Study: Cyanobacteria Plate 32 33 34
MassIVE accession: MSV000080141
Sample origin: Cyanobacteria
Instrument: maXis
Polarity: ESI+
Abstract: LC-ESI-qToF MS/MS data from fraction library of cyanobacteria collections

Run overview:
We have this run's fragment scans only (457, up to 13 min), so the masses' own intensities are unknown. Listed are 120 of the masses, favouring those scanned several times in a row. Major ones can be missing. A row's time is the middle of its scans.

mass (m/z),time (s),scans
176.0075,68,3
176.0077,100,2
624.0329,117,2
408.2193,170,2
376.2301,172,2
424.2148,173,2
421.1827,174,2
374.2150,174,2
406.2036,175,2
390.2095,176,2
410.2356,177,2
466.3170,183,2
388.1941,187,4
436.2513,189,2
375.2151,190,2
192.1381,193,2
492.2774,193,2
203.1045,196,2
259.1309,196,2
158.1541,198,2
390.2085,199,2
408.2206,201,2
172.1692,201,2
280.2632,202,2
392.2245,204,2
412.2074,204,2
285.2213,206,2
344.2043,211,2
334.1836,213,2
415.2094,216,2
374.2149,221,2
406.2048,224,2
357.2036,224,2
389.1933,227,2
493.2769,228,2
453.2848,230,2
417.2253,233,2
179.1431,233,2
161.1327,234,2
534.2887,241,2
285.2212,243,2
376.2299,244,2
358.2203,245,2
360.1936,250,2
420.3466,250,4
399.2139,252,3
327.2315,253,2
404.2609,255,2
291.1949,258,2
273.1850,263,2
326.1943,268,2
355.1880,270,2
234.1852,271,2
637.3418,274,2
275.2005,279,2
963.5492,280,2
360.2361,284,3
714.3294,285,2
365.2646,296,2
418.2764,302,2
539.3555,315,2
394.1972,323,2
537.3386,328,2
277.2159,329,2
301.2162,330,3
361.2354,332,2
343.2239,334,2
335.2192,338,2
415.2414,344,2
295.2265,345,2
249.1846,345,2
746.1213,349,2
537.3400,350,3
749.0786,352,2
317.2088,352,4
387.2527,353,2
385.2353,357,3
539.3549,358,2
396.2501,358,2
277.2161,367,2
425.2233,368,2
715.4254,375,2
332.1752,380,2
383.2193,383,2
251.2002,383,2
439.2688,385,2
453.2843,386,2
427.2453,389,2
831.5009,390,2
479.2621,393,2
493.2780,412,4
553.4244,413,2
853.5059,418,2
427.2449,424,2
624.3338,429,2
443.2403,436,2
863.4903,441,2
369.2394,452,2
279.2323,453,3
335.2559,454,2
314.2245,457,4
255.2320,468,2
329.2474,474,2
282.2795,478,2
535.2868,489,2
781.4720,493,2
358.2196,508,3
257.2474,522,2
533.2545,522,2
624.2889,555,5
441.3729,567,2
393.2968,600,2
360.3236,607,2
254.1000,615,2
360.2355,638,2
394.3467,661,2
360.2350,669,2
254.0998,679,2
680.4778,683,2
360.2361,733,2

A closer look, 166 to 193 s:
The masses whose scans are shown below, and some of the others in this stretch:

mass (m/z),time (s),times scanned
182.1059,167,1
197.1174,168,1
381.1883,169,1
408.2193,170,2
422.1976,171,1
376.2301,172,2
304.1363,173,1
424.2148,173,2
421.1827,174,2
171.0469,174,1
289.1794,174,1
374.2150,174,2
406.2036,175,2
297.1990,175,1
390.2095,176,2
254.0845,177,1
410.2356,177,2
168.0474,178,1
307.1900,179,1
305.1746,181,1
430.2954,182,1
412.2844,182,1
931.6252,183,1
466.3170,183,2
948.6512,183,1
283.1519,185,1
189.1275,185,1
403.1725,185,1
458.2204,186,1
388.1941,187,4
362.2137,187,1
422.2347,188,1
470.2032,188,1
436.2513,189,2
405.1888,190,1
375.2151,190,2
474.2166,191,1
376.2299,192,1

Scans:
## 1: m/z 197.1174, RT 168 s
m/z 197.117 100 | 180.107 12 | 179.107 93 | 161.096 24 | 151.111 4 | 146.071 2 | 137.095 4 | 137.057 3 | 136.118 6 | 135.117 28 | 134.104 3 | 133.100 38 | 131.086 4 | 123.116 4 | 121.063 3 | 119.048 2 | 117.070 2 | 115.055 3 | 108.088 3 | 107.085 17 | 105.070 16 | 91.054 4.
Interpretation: [M+H]+, C11H16O3, CC1(C)CC(O)CC2(C)OC(=O)C=C12, Loliolide [level 2]. (Organoheterocyclic compounds > Benzofurans).
Peak assignments: 91.054 C7H7+; 105.070 C8H9+ loss of C3H8O3; 107.085 C8H11+ loss of C3H6O3; 119.048 C8H7O+; 123.116 C9H15+ loss of C2H2O3; 131.086 C10H11+; 133.100 C10H13+ loss of CH2O2 + H2O; 135.117 C10H15+ loss of CH2O3; 137.095 C9H13O+ loss of C2H4O2; 151.111 C10H15O+ loss of CH2O2; 161.096 C11H13O+ loss of 2 H2O; 179.107 C11H15O2+ loss of H2O; 197.117 C11H17O3+ (precursor)

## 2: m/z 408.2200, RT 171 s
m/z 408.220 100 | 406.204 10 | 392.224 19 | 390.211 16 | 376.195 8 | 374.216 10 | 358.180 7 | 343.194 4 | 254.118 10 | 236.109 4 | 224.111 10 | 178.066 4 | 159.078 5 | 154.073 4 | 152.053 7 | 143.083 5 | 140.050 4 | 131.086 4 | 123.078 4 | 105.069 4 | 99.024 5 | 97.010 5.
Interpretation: Precursor loses H2O to 390.211. Small ions: 131.086 C10H11+, 105.069 C8H9+. No formula scored well. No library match.

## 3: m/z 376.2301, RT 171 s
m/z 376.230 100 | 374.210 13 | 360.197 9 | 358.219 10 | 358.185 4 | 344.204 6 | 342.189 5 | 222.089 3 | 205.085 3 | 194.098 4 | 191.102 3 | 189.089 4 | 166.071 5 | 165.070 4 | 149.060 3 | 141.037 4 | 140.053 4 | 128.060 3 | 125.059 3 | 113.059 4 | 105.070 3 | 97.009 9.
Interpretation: Precursor loses H2O to 358.219, CH4O to 344.204. Small ions: 105.070 C8H9+. No formula scored well. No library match.

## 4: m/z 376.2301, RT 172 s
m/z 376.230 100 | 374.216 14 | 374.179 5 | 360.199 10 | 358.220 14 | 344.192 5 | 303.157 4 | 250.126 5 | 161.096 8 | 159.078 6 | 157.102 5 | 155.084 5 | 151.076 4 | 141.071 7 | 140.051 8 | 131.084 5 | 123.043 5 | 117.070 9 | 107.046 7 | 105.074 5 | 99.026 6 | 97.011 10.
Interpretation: Precursor loses H2O to 358.220. Small ions: 157.102 C12H13+, 117.070 C9H9+. No formula scored well. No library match.

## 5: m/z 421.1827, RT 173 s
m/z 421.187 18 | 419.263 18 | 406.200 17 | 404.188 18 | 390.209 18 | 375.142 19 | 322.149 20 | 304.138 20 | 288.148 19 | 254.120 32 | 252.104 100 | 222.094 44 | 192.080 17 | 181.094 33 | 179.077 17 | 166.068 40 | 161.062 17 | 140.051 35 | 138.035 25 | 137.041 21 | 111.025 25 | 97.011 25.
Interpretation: Precursor loses C2H6O to 375.142. No formula scored well. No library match.

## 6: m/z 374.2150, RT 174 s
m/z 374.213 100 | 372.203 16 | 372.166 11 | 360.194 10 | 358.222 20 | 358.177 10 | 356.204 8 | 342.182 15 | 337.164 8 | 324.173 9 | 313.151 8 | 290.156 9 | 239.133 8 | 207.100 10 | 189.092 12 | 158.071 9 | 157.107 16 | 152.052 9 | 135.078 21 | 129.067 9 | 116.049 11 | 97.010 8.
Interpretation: Precursor loses H2O to 356.204. Small ions: 158.071 C9H8N3+, 116.049 C8H6N+. No formula scored well. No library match.

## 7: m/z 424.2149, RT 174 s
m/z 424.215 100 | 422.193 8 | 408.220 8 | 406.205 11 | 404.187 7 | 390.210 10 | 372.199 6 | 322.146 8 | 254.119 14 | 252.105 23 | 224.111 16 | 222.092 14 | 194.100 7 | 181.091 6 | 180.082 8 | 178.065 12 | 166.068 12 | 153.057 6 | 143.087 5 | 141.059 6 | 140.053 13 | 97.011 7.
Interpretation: Precursor loses H2O to 406.205. Ranked ion formulas (unconfirmed): C22H34NO5S+, score 0.76. Top candidate: [M+H]+ of C22H33NO5S. Under C22H34NO5S+: fragments: 406.205 C22H32NO4S+, 322.146 C17H24NO3S+, 252.105 C13H18NO2S+, 224.111 C12H18NOS+, 222.092 C15H12NO+, 194.100 C11H16NS+, 178.065 C13H8N+, 166.068 C9H12NS+, 140.053 C7H10NS+, 97.011 C5H5S+. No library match.

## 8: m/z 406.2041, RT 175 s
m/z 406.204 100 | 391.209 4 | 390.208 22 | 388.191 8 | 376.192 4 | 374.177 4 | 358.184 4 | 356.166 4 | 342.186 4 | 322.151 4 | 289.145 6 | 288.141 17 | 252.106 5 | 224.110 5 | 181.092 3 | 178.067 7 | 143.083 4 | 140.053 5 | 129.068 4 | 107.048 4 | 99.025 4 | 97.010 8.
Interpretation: Precursor loses H2O to 388.191, CH2O to 376.192, CH4O to 374.177, CH2O2 + H2O to 342.186. No formula scored well. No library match.

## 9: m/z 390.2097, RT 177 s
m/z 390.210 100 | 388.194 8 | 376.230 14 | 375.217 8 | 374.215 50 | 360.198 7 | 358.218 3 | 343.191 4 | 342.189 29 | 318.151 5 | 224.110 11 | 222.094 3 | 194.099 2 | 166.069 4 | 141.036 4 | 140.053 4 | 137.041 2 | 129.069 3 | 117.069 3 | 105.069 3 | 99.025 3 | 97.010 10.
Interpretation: Best ion formula, uncertain: C22H32NO3S+. The call may need more than this one scan.

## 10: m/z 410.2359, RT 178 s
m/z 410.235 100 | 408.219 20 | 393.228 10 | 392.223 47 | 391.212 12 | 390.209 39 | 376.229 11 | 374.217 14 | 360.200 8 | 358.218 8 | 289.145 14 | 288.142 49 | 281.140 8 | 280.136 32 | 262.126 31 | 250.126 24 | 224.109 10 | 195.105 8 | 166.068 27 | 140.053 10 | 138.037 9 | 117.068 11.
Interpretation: Best ion formula, uncertain: C22H36NO4S+. A better scan would help confirm this. Estimated probability 0.64.
Peak assignments: 138.037 C7H8NS+; 140.053 C7H10NS+; 166.068 C9H12NS+; 195.105 C8H19O3S+; 224.109 C12H18NOS+; 250.126 C14H20NOS+; 262.126 C15H20NOS+; 280.136 C15H22NO2S+; 360.200 C21H30NO2S+; 374.217 C22H32NO2S+ loss of 2 H2O; 392.223 C22H34NO3S+ loss of H2O; 410.235 C22H36NO4S+ (precursor)

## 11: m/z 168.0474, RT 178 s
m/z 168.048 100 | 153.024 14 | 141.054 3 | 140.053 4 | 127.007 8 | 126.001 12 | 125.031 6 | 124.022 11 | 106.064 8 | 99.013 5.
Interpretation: The ion is C8H10NOS+. Estimated probability 1.00. Likely class: Azoles.
Peak assignments: 106.064 C7H8N+ loss of CH2OS; 124.022 C6H6NS+ loss of C2H4O; 126.001 C5H4NOS+ loss of C3H6; 140.053 C7H10NS+ loss of CO; 153.024 C7H7NOS+•; 168.048 C8H10NOS+ (precursor)

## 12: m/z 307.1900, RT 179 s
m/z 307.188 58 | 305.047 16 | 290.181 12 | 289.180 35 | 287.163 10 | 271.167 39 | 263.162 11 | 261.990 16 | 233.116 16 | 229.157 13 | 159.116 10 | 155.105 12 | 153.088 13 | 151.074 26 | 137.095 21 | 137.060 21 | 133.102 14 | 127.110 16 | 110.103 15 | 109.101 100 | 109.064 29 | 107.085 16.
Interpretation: The ion is C18H27O4+. Estimated probability 0.99.
Peak assignments: 107.085 C8H11+; 109.064 C7H9O+; 109.101 C8H13+; 133.102 C10H13+; 137.060 C8H9O2+; 137.095 C9H13O+; 159.116 C12H15+; 229.157 C16H21O+ loss of C2H6O3; 233.116 C14H17O3+ loss of C4H10O; 271.167 C18H23O2+ loss of 2 H2O; 289.180 C18H25O3+ loss of H2O; 307.188 C18H27O4+ (precursor)

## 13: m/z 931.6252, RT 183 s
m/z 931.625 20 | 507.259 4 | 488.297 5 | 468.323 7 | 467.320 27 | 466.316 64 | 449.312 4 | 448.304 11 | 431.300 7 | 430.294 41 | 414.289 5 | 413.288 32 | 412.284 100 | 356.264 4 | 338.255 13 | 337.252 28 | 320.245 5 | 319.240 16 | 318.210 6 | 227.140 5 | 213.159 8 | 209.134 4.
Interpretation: The ion is C52H87N2O12+. Estimated probability 1.00. Likely class: Steroids and steroid derivatives.
Peak assignments: 213.159 C11H21N2O2+; 227.140 C11H19N2O3+; 319.240 C24H31+; 337.252 C24H33O+; 412.284 C26H38NO3+; 430.294 C26H40NO4+; 448.304 C26H42NO5+; 466.316 C26H44NO6+; 488.297 C35H38NO+; 931.625 C52H87N2O12+ (precursor)

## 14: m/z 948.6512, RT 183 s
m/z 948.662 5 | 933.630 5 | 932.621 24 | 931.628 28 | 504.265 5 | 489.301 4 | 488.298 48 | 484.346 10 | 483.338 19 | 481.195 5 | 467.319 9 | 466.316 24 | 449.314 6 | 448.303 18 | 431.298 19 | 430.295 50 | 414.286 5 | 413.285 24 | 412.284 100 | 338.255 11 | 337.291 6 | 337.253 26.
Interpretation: [2M+NH4]+ of C26H43NO6; a weak lead is glycocholic acid, CC(CCC(=O)NCC(=O)O)C1CCC2C3C(O)CC4CC(O)CCC4(C)C3CC(O)C12C or something close to it. Another ion of the same compound would help confirm this. Estimated probability 0.62.
Peak assignments: 337.253 C24H33O+; 337.291 C25H37+; 412.284 C26H38NO3+; 430.295 C26H40NO4+; 449.314 C29H41N2O2+; 466.316 C26H44NO6+; 483.338 C33H43N2O+; 484.346 C23H50NO9+; 931.628 C52H87N2O12+ loss of NH3; 932.621 C51H86N3O12+ loss of CH4; 948.662 C52H90N3O12+ (precursor)

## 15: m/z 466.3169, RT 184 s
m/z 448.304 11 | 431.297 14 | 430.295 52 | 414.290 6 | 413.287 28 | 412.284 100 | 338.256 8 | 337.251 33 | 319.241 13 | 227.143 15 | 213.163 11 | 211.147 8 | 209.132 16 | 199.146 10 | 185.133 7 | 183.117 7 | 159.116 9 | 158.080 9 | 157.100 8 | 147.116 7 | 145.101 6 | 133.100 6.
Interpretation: Comes out with scan 14, and the two masses fit one molecule, C26H43NO6, as [2M+NH4]+ there and [M+H]+ here. Level 2: glycocholic acid | C26H43NO6 | [M+H]+ | CC(CCC(=O)NCC(=O)O)C1CCC2C3C(O)CC4CC(O)CCC4(C)C3CC(O)C12C. Compound class: Lipids and lipid-like molecules > Steroids and steroid derivatives.
Peak assignments: 159.116 C12H15+; 183.117 C14H15+; 185.133 C14H17+; 209.132 C16H17+; 211.147 C16H19+; 213.163 C16H21+; 227.143 C16H19O+; 319.241 C24H31+; 337.251 C24H33O+; 412.284 C26H38NO3+ loss of 3 H2O; 430.295 C26H40NO4+ loss of 2 H2O; 448.304 C26H42NO5+ loss of H2O

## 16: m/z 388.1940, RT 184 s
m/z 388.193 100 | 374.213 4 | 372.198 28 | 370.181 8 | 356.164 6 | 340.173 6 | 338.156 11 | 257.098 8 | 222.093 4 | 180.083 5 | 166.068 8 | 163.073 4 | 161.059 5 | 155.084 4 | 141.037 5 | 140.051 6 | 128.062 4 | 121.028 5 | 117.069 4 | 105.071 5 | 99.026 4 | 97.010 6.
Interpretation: Small ions: 105.071 C8H9+. No formula scored well. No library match.

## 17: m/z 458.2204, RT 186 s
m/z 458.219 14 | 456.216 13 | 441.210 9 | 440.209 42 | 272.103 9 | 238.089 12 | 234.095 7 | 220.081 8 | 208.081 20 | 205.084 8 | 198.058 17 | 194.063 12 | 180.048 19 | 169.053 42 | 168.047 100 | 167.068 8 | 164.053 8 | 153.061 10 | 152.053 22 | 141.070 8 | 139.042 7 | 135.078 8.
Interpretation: Precursor loses H2O to 440.209. Small ions: 141.070 C11H9+. Ranked ion formulas (unconfirmed): C20H37NNaO7S+, score 0.08. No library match.

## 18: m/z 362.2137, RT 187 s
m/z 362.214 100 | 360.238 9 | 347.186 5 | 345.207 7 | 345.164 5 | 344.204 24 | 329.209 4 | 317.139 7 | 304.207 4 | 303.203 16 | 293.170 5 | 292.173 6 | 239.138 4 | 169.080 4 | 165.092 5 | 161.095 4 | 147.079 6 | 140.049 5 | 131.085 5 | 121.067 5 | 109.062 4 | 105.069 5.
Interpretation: Precursor loses H2O to 344.204. Small ions: 131.085 C10H11+. No formula scored well. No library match.

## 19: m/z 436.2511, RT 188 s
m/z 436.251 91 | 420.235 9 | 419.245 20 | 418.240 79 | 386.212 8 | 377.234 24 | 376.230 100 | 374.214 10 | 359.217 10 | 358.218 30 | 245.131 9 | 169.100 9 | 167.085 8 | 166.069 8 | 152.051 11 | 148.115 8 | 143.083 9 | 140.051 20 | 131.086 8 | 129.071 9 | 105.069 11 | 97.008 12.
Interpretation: Precursor loses H2O to 418.240, C2H4O2 to 376.230. Small ions: 131.086 C10H11+. No formula scored well. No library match.

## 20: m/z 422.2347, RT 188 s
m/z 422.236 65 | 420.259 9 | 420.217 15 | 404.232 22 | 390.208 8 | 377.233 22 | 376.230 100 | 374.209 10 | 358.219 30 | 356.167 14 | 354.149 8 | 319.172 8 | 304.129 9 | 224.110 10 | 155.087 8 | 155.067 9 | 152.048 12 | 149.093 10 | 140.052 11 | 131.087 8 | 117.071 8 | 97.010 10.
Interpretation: Precursor loses CH2O2 to 376.230, CH2O2 + H2O to 358.219. No formula scored well. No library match.

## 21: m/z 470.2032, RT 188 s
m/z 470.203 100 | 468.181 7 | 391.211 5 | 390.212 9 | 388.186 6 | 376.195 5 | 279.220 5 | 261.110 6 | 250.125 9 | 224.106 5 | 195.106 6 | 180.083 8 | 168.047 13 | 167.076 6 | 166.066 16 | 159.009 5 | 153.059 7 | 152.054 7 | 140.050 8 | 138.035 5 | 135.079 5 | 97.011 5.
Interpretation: No formula scored well. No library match.

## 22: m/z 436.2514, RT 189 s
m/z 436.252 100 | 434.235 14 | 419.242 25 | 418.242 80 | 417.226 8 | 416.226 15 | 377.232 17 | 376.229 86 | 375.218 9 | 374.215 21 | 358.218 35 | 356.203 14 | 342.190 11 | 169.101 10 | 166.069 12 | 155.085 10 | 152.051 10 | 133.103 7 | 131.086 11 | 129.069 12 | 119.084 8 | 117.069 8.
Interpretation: Best ion formula, uncertain: C24H38NO4S+. Estimated probability 0.55.
Peak assignments: 129.069 C10H9+; 131.086 C10H11+; 155.085 C12H11+; 166.069 C9H12NS+; 169.101 C13H13+; 342.190 C21H28NOS+; 356.203 C22H30NOS+; 358.218 C22H32NOS+ loss of C2H6O3; 374.215 C22H32NO2S+ loss of C2H6O2; 376.229 C22H34NO2S+ loss of C2H4O2; 418.242 C24H36NO3S+ loss of H2O; 436.252 C24H38NO4S+ (precursor)

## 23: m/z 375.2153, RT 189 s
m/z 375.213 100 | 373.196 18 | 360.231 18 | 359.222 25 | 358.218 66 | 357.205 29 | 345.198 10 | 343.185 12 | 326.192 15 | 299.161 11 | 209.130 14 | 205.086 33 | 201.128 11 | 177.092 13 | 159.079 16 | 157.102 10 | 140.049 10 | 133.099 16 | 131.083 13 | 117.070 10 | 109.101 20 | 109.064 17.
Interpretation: Best ion formula, uncertain: C20H32NaO5+.

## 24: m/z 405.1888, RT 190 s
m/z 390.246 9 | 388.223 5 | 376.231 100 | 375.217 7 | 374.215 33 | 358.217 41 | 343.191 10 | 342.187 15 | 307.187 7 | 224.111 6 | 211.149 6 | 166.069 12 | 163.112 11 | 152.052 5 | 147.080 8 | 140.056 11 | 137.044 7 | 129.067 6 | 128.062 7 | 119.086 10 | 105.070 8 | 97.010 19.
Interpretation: Best ion formula, uncertain: C20H30NaO7+. Much of the strong signal is not assigned to this ion.

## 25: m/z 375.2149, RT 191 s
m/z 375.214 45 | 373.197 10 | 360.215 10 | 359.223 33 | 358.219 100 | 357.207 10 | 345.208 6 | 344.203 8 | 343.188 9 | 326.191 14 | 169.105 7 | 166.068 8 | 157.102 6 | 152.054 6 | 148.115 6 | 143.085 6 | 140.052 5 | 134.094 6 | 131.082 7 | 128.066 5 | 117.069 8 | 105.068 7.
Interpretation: Best ion formula, uncertain: C20H32NaO5+. Much of the strong signal is not assigned to this ion.

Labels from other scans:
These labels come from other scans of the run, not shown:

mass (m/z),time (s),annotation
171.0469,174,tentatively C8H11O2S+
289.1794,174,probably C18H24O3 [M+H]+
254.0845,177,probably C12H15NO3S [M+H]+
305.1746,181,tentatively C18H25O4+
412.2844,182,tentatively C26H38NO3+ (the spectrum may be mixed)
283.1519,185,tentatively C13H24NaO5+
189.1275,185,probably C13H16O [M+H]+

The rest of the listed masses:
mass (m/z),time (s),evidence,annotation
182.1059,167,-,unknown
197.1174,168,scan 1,"putatively Loliolide, C11H16O3 [M+H]+"
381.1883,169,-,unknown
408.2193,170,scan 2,unknown
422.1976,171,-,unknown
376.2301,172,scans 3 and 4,unknown
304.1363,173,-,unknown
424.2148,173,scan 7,unknown
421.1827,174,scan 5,unknown
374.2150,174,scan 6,unknown
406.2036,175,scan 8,unknown
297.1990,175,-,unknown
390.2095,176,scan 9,tentatively C22H32NO3S+
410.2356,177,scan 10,tentatively C22H36NO4S+
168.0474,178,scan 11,C8H10NOS+
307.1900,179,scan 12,C18H27O4+
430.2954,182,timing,probably [M+H-2H2O]+ of the molecule that gives 466.3170 (putatively glycocholic acid)
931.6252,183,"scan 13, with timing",probably [2M+H]+ of the molecule that gives 466.3170 (putatively glycocholic acid)
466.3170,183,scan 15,"putatively glycocholic acid, C26H43NO6 [M+H]+"
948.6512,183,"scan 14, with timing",probably [2M+NH4]+ of the molecule that gives 466.3170 (putatively glycocholic acid)
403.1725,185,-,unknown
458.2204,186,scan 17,unknown
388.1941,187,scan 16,unknown
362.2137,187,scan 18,unknown
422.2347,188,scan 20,unknown
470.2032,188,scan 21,unknown
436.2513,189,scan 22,tentatively C24H38NO4S+
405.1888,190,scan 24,tentatively C20H30NaO7+ (the spectrum may be mixed)
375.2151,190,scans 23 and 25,tentatively C20H32NaO5+
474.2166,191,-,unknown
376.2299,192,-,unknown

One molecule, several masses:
- At 183 s, 4 masses probably come from one molecule, putatively glycocholic acid (C26H43NO6): 466.3170 [M+H]+, 430.2954 [M+H-2H2O]+, 931.6252 [2M+H]+ and 948.6512 [2M+NH4]+.